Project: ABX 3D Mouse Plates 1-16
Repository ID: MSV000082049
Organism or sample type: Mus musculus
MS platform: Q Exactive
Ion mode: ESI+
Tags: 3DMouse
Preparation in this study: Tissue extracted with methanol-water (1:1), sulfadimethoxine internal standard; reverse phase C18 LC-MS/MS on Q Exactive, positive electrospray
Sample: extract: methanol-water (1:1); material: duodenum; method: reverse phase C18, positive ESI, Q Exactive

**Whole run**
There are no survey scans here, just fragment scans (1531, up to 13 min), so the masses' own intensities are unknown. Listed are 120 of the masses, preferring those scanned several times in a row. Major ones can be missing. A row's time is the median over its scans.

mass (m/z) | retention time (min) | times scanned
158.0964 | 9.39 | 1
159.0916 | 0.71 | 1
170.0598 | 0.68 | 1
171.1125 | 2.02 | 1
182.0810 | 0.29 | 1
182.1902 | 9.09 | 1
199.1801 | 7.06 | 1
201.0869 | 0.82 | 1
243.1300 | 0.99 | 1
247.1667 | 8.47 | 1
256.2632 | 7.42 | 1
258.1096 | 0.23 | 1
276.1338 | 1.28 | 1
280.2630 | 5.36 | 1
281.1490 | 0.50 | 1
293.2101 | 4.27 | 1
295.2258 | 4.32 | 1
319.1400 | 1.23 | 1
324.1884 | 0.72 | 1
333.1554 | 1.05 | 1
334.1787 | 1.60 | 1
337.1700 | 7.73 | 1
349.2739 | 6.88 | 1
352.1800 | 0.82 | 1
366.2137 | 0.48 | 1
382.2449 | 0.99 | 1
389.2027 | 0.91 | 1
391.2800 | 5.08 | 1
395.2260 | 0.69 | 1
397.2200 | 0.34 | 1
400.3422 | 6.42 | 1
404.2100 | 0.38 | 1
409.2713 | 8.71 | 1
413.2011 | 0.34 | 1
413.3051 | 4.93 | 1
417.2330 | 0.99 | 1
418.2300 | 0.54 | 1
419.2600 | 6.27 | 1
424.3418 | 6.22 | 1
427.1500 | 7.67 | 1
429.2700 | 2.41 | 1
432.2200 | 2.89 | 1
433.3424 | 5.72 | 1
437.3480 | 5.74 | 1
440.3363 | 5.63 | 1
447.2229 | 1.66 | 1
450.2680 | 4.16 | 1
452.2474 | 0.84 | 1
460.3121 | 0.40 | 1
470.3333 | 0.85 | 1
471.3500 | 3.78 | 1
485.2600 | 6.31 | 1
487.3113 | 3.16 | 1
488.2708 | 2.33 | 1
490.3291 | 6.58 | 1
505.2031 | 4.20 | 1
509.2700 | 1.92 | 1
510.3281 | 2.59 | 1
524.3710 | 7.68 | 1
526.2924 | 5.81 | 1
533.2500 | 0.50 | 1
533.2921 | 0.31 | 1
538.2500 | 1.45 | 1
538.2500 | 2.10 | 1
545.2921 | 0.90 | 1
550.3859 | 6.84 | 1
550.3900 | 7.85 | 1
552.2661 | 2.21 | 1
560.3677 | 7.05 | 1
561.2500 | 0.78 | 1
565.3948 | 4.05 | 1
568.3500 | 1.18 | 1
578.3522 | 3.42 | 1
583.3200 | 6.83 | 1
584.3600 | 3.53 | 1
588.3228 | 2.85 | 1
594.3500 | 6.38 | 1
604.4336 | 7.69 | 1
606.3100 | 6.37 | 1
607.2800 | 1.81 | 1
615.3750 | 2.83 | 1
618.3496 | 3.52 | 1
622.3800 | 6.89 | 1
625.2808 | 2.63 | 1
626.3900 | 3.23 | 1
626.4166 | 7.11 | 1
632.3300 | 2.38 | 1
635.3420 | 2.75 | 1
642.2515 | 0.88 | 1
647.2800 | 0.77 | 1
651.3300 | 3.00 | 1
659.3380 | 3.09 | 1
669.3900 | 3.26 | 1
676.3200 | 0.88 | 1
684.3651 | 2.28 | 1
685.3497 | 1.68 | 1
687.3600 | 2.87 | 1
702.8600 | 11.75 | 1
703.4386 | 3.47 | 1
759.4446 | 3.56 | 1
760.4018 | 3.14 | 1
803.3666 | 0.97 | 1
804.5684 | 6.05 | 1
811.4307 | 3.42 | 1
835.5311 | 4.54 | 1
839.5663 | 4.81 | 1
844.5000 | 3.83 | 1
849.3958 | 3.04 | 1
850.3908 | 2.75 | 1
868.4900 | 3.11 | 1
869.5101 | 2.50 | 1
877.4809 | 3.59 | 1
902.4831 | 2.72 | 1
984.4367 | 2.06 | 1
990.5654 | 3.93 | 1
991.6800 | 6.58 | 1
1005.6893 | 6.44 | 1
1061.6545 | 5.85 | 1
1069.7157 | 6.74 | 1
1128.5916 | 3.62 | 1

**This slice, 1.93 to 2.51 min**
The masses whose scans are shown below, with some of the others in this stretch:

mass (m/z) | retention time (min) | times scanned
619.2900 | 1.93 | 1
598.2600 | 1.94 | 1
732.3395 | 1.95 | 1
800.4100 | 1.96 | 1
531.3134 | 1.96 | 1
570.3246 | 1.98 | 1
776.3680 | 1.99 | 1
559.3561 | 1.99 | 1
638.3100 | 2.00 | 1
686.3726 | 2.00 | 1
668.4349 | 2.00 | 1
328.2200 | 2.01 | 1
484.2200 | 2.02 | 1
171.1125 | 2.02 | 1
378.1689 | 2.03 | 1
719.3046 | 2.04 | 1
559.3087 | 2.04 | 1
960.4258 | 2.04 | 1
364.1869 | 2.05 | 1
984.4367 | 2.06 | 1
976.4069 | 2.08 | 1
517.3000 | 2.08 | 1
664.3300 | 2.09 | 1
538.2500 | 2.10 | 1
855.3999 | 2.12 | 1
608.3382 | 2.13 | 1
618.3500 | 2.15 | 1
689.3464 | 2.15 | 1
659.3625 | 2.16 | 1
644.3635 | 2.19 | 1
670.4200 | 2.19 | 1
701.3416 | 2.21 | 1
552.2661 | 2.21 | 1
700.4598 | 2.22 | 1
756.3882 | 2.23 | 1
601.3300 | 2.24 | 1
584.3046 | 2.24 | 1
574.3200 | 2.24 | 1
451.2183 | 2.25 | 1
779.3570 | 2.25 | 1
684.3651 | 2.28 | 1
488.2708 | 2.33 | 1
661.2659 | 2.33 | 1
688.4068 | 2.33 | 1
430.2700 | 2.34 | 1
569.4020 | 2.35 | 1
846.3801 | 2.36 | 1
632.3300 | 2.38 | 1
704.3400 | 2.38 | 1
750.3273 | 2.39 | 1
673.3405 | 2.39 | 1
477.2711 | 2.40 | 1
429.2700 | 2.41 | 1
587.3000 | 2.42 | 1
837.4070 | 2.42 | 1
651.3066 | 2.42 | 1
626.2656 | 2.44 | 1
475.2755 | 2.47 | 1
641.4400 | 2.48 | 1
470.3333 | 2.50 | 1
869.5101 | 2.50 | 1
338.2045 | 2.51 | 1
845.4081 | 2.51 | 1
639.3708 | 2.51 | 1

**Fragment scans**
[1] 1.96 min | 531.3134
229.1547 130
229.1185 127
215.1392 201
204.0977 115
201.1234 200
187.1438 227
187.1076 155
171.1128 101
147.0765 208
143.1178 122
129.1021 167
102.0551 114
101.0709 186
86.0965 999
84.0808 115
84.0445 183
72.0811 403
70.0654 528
Low-mass fragments fit 171.1128 C8H15N2O2+, 147.0765 C5H11N2O3+, 143.1178 C7H15N2O+, 102.0551 C4H8NO2+, 101.0709 C4H9N2O+, 86.0965 C5H12N+, 84.0808 C5H10N+, 84.0445 C4H6NO+, 72.0811 C4H10N+, 70.0654 C4H8N+. Tentative formulas, best first: C23H43N6O8+ 0.21. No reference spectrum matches.

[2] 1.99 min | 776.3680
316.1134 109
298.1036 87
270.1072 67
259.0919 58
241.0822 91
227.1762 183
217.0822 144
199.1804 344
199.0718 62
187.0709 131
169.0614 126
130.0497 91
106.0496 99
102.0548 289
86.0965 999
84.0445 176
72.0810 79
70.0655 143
Low-mass fragments fit 130.0497 C5H8NO3+, 106.0496 C3H8NO3+, 102.0548 C4H8NO2+, 86.0965 C5H12N+, 84.0445 C4H6NO+, 72.0810 C4H10N+, 70.0655 C4H8N+. No confident formula. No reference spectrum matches.

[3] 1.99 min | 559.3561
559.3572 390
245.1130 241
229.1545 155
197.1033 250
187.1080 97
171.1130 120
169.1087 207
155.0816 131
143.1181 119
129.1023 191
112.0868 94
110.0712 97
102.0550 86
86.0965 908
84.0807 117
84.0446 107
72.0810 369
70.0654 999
C24H47N8O7+; most likely C24H46N8O7 as [M+H]+. No structure assigned. A better scan would help confirm this. (p = 0.89).
Annotated peaks:
  m/z 559.3572 C24H47N8O7+ (precursor)
  m/z 245.1130 C10H17N2O5+
  m/z 229.1545 C11H21N2O3+
  m/z 197.1033 C8H13N4O2+
  m/z 187.1080 C8H15N2O3+
  m/z 171.1130 C8H15N2O2+
  m/z 169.1087 C7H13N4O+
  m/z 155.0816 C7H11N2O2+
  m/z 143.1181 C7H15N2O+
  m/z 112.0868 C5H10N3+
  m/z 110.0712 C5H8N3+
  m/z 102.0550 C4H8NO2+
  m/z 86.0965 C5H12N+
  m/z 84.0807 C5H10N+
  m/z 84.0446 C4H6NO+
  m/z 72.0810 C4H10N+
  m/z 70.0654 C4H8N+

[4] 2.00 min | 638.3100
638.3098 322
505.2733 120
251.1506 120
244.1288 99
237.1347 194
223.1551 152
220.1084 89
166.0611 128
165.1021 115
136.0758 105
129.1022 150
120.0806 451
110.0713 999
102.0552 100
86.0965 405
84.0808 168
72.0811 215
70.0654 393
Ion formula probably C26H45N7NaO10+. This ion alone may not settle the call. (p = 0.50).
Annotated peaks:
  m/z 638.3098 C26H45N7NaO10+ (precursor)
  m/z 251.1506 C12H19N4O2+
  m/z 237.1347 C11H17N4O2+
  m/z 223.1551 C11H19N4O+
  m/z 220.1084 C11H14N3O2+
  m/z 166.0611 C7H8N3O2+
  m/z 165.1021 C9H13N2O+
  m/z 136.0758 C8H10NO+
  m/z 120.0806 C8H10N+
  m/z 110.0713 C5H8N3+
  m/z 102.0552 C4H8NO2+
  m/z 86.0965 C5H12N+
  m/z 84.0808 C5H10N+
  m/z 72.0811 C4H10N+
  m/z 70.0654 C4H8N+

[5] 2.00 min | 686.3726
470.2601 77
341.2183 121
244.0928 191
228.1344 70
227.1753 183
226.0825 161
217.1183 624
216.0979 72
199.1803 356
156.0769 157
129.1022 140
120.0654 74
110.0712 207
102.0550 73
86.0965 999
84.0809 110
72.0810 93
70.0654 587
Ion formula probably C30H52N7O11+. This spectrum alone may not be enough to confirm it. (p = 0.66).
Annotated peaks:
  m/z 244.0928 C9H14N3O5+
  m/z 228.1344 C10H18N3O3+
  m/z 227.1753 C12H23N2O2+
  m/z 226.0825 C9H12N3O4+
  m/z 217.1183 C9H17N2O4+
  m/z 216.0979 C8H14N3O4+
  m/z 199.1803 C11H23N2O+
  m/z 156.0769 C6H10N3O2+
  m/z 120.0654 C4H10NO3+
  m/z 110.0712 C5H8N3+
  m/z 102.0550 C4H8NO2+
  m/z 86.0965 C5H12N+
  m/z 84.0809 C5H10N+
  m/z 72.0810 C4H10N+
  m/z 70.0654 C4H8N+

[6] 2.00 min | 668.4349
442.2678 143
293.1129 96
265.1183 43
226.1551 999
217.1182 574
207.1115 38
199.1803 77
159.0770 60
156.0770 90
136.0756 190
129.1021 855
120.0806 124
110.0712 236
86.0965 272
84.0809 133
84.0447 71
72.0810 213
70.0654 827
Low-mass fragments fit 156.0770 C6H10N3O2+, 136.0756 C8H10NO+, 120.0806 C8H10N+, 110.0712 C5H8N3+, 86.0965 C5H12N+, 84.0809 C5H10N+, 84.0447 C4H6NO+, 72.0810 C4H10N+, 70.0654 C4H8N+. No confident formula. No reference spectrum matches.

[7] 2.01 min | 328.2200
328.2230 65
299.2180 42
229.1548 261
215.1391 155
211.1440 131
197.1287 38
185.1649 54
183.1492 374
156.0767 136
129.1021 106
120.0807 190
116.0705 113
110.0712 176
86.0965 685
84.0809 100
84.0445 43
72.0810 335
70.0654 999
C16H30N3O4+; most likely C16H29N3O4 as [M+H]+. No structure assigned. (p = 0.72).
Annotated peaks:
  m/z 328.2230 C16H30N3O4+ (precursor)
  m/z 229.1548 C11H21N2O3+
  m/z 215.1391 C10H19N2O3+
  m/z 211.1440 C11H19N2O2+
  m/z 185.1649 C10H21N2O+
  m/z 183.1492 C10H19N2O+
  m/z 156.0767 C6H10N3O2+
  m/z 120.0807 C8H10N+
  m/z 116.0705 C5H10NO2+
  m/z 110.0712 C5H8N3+
  m/z 86.0965 C5H12N+
  m/z 84.0809 C5H10N+
  m/z 84.0445 C4H6NO+
  m/z 72.0810 C4H10N+
  m/z 70.0654 C4H8N+

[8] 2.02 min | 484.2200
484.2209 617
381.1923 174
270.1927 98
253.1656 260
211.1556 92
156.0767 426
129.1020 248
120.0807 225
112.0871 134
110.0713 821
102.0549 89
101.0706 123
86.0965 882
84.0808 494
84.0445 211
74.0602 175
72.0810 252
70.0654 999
Low-mass fragments fit 156.0767 C6H10N3O2+, 120.0807 C8H10N+, 112.0871 C5H10N3+, 110.0713 C5H8N3+, 102.0549 C4H8NO2+, 101.0706 C4H9N2O+, 86.0965 C5H12N+, 84.0808 C5H10N+, 84.0445 C4H6NO+, 74.0602 C3H8NO+, 72.0810 C4H10N+, 70.0654 C4H8N+. No confident formula. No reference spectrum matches.

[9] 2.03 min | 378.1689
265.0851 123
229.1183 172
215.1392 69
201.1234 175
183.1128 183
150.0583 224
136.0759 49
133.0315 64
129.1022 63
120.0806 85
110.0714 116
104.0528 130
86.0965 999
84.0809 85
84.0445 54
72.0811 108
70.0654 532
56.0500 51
C15H28N3O6S+; most likely C15H27N3O6S as [M+H]+. No structure assigned. (p = 0.98). Likely class: Polypeptides.
Annotated peaks:
  m/z 265.0851 C9H17N2O5S+
  m/z 229.1183 C10H17N2O4+
  m/z 215.1392 C10H19N2O3+
  m/z 201.1234 C9H17N2O3+
  m/z 183.1128 C9H15N2O2+
  m/z 150.0583 C5H12NO2S+
  m/z 136.0759 C8H10NO+
  m/z 133.0315 C5H9O2S+
  m/z 120.0806 C8H10N+
  m/z 110.0714 C5H8N3+
  m/z 104.0528 C4H10NS+
  m/z 86.0965 C5H12N+
  m/z 84.0809 C5H10N+
  m/z 84.0445 C4H6NO+
  m/z 72.0811 C4H10N+
  m/z 70.0654 C4H8N+
  m/z 56.0500 C3H6N+
Possible structures for C15H27N3O6S [M+H]+ (probability):
  0.07 Ile-Asp-Met, CCC(C)C(N)C(=O)NC(CC(=O)O)C(=O)NC(CCSC)C(=O)O
  0.04 Leu-Asp-Met, CSCCC(NC(=O)C(CC(=O)O)NC(=O)C(N)CC(C)C)C(=O)O
  0.89 other

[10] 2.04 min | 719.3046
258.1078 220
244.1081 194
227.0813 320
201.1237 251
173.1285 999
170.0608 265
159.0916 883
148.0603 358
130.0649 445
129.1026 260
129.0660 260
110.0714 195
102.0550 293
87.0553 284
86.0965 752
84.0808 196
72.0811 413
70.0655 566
Low-mass fragments fit 173.1285 C8H17N2O2+, 159.0916 C10H11N2+, 130.0649 C9H8N+, 129.0660 C5H9N2O2+, 110.0714 C5H8N3+, 102.0550 C4H8NO2+, 87.0553 C3H7N2O+, 86.0965 C5H12N+, 84.0808 C5H10N+, 72.0811 C4H10N+, 70.0655 C4H8N+. No confident formula. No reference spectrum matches.

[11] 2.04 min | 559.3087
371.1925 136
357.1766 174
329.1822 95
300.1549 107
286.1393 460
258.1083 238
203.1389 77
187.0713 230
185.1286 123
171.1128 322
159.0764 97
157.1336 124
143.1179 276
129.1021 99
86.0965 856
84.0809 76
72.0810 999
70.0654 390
Ion formula probably C24H43N6O9+. (p = 0.69).
Annotated peaks:
  m/z 371.1925 C16H27N4O6+
  m/z 357.1766 C15H25N4O6+
  m/z 329.1822 C14H25N4O5+
  m/z 300.1549 C13H22N3O5+
  m/z 286.1393 C12H20N3O5+
  m/z 258.1083 C10H16N3O5+
  m/z 203.1389 C9H19N2O3+
  m/z 187.0713 C7H11N2O4+
  m/z 185.1286 C9H17N2O2+
  m/z 171.1128 C8H15N2O2+
  m/z 159.0764 C6H11N2O3+
  m/z 157.1336 C8H17N2O+
  m/z 143.1179 C7H15N2O+
  m/z 86.0965 C5H12N+
  m/z 84.0809 C5H10N+
  m/z 72.0810 C4H10N+
  m/z 70.0654 C4H8N+

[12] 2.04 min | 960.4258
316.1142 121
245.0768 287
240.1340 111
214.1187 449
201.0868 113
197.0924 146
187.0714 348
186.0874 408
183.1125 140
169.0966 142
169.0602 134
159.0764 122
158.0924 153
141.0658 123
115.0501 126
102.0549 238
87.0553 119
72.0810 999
C38H62N11O18+; most likely C38H61N11O18 as [M+H]+. No structure assigned. (p = 0.80).
Annotated peaks:
  m/z 245.0768 C9H13N2O6+
  m/z 240.1340 C11H18N3O3+
  m/z 214.1187 C9H16N3O3+
  m/z 201.0868 C8H13N2O4+
  m/z 197.0924 C9H13N2O3+
  m/z 187.0714 C7H11N2O4+
  m/z 186.0874 C7H12N3O3+
  m/z 183.1125 C9H15N2O2+
  m/z 169.0966 C8H13N2O2+
  m/z 169.0602 C7H9N2O3+
  m/z 159.0764 C6H11N2O3+
  m/z 158.0924 C6H12N3O2+
  m/z 141.0658 C6H9N2O2+
  m/z 115.0501 C4H7N2O2+
  m/z 102.0549 C4H8NO2+
  m/z 87.0553 C3H7N2O+
  m/z 72.0810 C4H10N+

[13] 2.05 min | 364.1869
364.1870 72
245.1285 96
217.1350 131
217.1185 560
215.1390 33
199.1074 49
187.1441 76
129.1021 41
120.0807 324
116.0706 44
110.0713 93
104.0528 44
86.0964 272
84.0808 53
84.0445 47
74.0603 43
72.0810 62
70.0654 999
[M+H]+ of C18H25N3O5; a weak lead is Thr-Pro-Phe, CC(O)C(N)C(=O)N1CCCC1C(=O)NC(Cc1ccccc1)C(=O)O or something close to it. A better scan would help confirm this. (p = 0.64).
Annotated peaks:
  m/z 364.1870 C18H26N3O5+ (precursor)
  m/z 245.1285 C14H17N2O2+
  m/z 217.1185 C9H17N2O4+
  m/z 199.1074 C9H15N2O3+
  m/z 187.1441 C9H19N2O2+
  m/z 120.0807 C8H10N+
  m/z 116.0706 C5H10NO2+
  m/z 110.0713 C5H8N3+
  m/z 86.0964 C5H12N+
  m/z 84.0808 C5H10N+
  m/z 84.0445 C4H6NO+
  m/z 74.0603 C3H8NO+
  m/z 72.0810 C4H10N+
  m/z 70.0654 C4H8N+

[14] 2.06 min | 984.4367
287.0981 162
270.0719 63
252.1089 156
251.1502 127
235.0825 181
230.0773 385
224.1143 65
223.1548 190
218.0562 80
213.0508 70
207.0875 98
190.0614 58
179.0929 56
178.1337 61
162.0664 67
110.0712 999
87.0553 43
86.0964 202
Low-mass fragments fit 110.0712 C5H8N3+, 86.0964 C5H12N+. No confident formula. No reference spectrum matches.

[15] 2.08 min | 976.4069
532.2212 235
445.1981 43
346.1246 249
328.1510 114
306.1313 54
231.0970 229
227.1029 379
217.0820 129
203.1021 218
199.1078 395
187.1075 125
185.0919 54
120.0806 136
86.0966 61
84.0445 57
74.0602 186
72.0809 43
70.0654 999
Low-mass fragments fit 120.0806 C8H10N+, 86.0966 C5H12N+, 84.0445 C4H6NO+, 74.0602 C3H8NO+, 70.0654 C4H8N+. No confident formula. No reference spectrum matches.

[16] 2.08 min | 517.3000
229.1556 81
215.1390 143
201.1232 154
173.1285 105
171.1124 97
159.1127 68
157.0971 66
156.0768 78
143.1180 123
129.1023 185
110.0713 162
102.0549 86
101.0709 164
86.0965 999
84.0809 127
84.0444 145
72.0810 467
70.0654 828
Ion formula probably C22H41N6O8+. (p = 0.73).
Annotated peaks:
  m/z 229.1556 C11H21N2O3+
  m/z 215.1390 C10H19N2O3+
  m/z 201.1232 C9H17N2O3+
  m/z 173.1285 C8H17N2O2+
  m/z 171.1124 C8H15N2O2+
  m/z 159.1127 C7H15N2O2+
  m/z 157.0971 C7H13N2O2+
  m/z 156.0768 C6H10N3O2+
  m/z 143.1180 C7H15N2O+
  m/z 110.0713 C5H8N3+
  m/z 102.0549 C4H8NO2+
  m/z 101.0709 C4H9N2O+
  m/z 86.0965 C5H12N+
  m/z 84.0809 C5H10N+
  m/z 84.0444 C4H6NO+
  m/z 72.0810 C4H10N+
  m/z 70.0654 C4H8N+

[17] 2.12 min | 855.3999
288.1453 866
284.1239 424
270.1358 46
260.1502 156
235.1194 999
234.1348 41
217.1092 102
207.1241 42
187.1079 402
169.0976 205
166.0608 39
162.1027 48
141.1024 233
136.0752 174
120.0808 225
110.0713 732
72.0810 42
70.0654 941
Low-mass fragments fit 169.0976 C8H13N2O2+, 141.1024 C7H13N2O+, 120.0808 C8H10N+, 110.0713 C5H8N3+, 70.0654 C4H8N+. No confident formula. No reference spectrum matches.

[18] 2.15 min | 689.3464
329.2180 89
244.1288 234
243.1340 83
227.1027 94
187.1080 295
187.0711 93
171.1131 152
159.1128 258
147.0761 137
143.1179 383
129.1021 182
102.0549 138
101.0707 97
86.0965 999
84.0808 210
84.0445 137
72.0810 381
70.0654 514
Low-mass fragments fit 171.1131 C8H15N2O2+, 159.1128 C7H15N2O2+, 147.0761 C5H11N2O3+, 143.1179 C7H15N2O+, 102.0549 C4H8NO2+, 101.0707 C4H9N2O+, 86.0965 C5H12N+, 84.0808 C5H10N+, 84.0445 C4H6NO+, 72.0810 C4H10N+, 70.0654 C4H8N+. No confident formula. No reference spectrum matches.

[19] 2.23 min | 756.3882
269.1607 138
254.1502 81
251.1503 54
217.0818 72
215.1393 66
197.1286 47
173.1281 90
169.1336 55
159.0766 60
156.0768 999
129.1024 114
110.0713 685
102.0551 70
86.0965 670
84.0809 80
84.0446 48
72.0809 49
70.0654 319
Composition C32H54N9O12+; not identified further. (p = 0.94). Likely class: Polypeptides.
Annotated peaks:
  m/z 269.1607 C12H21N4O3+
  m/z 254.1502 C12H20N3O3+
  m/z 251.1503 C12H19N4O2+
  m/z 217.0818 C8H13N2O5+
  m/z 215.1393 C10H19N2O3+
  m/z 197.1286 C10H17N2O2+
  m/z 173.1281 C8H17N2O2+
  m/z 169.1336 C9H17N2O+
  m/z 159.0766 C6H11N2O3+
  m/z 156.0768 C6H10N3O2+
  m/z 110.0713 C5H8N3+
  m/z 102.0551 C4H8NO2+
  m/z 86.0965 C5H12N+
  m/z 84.0809 C5H10N+
  m/z 84.0446 C4H6NO+
  m/z 72.0809 C4H10N+
  m/z 70.0654 C4H8N+

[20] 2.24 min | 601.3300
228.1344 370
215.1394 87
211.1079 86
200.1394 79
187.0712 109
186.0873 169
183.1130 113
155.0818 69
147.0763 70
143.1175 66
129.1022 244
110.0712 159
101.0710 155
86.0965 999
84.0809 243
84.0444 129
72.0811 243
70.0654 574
Composition C25H45N8O9+; not identified further. This ion alone may not settle the call. (p = 0.93).
Annotated peaks:
  m/z 228.1344 C10H18N3O3+
  m/z 215.1394 C10H19N2O3+
  m/z 211.1079 C10H15N2O3+
  m/z 200.1394 C9H18N3O2+
  m/z 187.0712 C7H11N2O4+
  m/z 186.0873 C7H12N3O3+
  m/z 183.1130 C9H15N2O2+
  m/z 155.0818 C7H11N2O2+
  m/z 147.0763 C5H11N2O3+
  m/z 143.1175 C7H15N2O+
  m/z 110.0712 C5H8N3+
  m/z 101.0710 C4H9N2O+
  m/z 86.0965 C5H12N+
  m/z 84.0809 C5H10N+
  m/z 84.0444 C4H6NO+
  m/z 72.0811 C4H10N+
  m/z 70.0654 C4H8N+

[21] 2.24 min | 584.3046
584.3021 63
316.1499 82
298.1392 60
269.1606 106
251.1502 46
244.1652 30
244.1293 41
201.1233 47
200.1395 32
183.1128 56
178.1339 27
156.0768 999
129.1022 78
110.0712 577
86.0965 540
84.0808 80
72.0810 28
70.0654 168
Composition C25H42N7O9+; not identified further. (p = 1.00).
Annotated peaks:
  m/z 584.3021 C25H42N7O9+ (precursor)
  m/z 316.1499 C13H22N3O6+
  m/z 298.1392 C13H20N3O5+
  m/z 251.1502 C12H19N4O2+
  m/z 244.1293 C10H18N3O4+
  m/z 201.1233 C9H17N2O3+
  m/z 183.1128 C9H15N2O2+
  m/z 156.0768 C6H10N3O2+
  m/z 110.0712 C5H8N3+
  m/z 86.0965 C5H12N+
  m/z 84.0808 C5H10N+
  m/z 70.0654 C4H8N+

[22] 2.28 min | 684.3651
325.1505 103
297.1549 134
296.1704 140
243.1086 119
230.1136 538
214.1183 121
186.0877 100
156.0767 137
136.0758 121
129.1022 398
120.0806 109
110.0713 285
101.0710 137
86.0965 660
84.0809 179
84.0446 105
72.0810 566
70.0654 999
C29H50N9O10+; most likely C29H49N9O10 as [M+H]+. No structure assigned. (p = 0.94). Likely class: Polypeptides.
Annotated peaks:
  m/z 243.1086 C9H15N4O4+
  m/z 230.1136 C9H16N3O4+
  m/z 214.1183 C9H16N3O3+
  m/z 186.0877 C7H12N3O3+
  m/z 156.0767 C6H10N3O2+
  m/z 136.0758 C8H10NO+
  m/z 120.0806 C8H10N+
  m/z 110.0713 C5H8N3+
  m/z 101.0710 C4H9N2O+
  m/z 86.0965 C5H12N+
  m/z 84.0809 C5H10N+
  m/z 84.0446 C4H6NO+
  m/z 72.0810 C4H10N+
  m/z 70.0654 C4H8N+

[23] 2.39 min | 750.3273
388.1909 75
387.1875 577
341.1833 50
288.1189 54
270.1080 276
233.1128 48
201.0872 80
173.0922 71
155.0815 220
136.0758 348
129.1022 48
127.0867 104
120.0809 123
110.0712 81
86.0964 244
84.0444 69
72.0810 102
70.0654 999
Low-mass fragments fit 173.0922 C7H13N2O3+, 155.0815 C7H11N2O2+, 136.0758 C8H10NO+, 127.0867 C6H11N2O+, 120.0809 C8H10N+, 110.0712 C5H8N3+, 86.0964 C5H12N+, 84.0444 C4H6NO+, 72.0810 C4H10N+, 70.0654 C4H8N+. No confident formula. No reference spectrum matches.

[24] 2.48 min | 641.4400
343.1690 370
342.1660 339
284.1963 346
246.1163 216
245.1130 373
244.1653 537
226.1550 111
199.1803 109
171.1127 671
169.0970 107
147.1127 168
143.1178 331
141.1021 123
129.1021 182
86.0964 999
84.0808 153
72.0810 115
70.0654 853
Low-mass fragments fit 171.1127 C8H15N2O2+, 169.0970 C8H13N2O2+, 147.1127 C6H15N2O2+, 143.1178 C7H15N2O+, 141.1021 C7H13N2O+, 86.0964 C5H12N+, 84.0808 C5H10N+, 72.0810 C4H10N+, 70.0654 C4H8N+. No confident formula. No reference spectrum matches.

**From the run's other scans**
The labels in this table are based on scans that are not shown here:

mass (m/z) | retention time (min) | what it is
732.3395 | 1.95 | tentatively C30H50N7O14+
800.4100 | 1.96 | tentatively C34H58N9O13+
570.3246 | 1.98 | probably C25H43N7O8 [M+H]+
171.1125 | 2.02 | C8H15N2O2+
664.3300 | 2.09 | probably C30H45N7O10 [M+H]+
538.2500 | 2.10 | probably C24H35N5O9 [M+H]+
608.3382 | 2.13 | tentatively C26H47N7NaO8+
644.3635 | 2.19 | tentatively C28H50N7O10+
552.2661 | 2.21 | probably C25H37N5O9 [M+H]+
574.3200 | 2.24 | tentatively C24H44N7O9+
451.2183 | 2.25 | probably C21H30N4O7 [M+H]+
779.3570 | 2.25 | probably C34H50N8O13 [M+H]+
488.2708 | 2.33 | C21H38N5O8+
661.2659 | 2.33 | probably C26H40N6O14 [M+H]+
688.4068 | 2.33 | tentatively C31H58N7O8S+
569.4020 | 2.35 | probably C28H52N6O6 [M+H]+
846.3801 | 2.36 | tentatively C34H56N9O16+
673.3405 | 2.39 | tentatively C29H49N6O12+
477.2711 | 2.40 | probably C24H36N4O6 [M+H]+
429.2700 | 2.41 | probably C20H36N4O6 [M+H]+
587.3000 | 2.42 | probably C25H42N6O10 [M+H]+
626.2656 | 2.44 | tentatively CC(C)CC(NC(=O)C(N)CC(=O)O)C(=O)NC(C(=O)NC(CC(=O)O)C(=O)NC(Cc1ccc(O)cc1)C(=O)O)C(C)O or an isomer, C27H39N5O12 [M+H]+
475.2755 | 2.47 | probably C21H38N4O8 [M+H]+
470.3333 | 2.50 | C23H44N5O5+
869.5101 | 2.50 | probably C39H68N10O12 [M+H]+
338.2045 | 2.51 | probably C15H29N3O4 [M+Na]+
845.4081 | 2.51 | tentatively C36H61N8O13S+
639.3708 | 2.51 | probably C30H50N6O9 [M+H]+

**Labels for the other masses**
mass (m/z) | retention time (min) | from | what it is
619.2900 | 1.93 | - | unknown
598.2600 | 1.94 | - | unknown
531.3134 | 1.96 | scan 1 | unknown
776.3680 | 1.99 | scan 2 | unknown
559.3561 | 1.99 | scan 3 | probably C24H46N8O7 [M+H]+
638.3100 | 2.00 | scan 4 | tentatively C26H45N7NaO10+
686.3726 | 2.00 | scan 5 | tentatively C30H52N7O11+
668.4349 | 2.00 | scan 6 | unknown
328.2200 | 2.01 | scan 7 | probably C16H29N3O4 [M+H]+
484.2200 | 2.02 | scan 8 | unknown
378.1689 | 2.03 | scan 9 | probably C15H27N3O6S [M+H]+
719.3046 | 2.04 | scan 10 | unknown
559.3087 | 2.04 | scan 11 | tentatively C24H43N6O9+
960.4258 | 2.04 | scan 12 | probably C38H61N11O18 [M+H]+
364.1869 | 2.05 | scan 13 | tentatively Thr-Pro-Phe or an isomer, C18H25N3O5 [M+H]+
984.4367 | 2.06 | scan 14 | unknown
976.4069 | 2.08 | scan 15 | unknown
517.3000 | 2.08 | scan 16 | tentatively C22H41N6O8+
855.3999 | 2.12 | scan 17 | unknown
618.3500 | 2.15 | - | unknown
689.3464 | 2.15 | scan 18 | unknown
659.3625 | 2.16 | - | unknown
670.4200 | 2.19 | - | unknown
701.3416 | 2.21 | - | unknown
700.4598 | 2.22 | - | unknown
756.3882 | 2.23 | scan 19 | C32H54N9O12+
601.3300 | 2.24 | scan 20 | probably C25H45N8O9+
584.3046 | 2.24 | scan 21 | C25H42N7O9+
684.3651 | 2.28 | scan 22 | probably C29H49N9O10 [M+H]+
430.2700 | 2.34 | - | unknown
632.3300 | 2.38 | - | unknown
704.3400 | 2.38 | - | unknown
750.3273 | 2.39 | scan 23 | unknown
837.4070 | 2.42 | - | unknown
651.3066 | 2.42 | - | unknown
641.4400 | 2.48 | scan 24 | unknown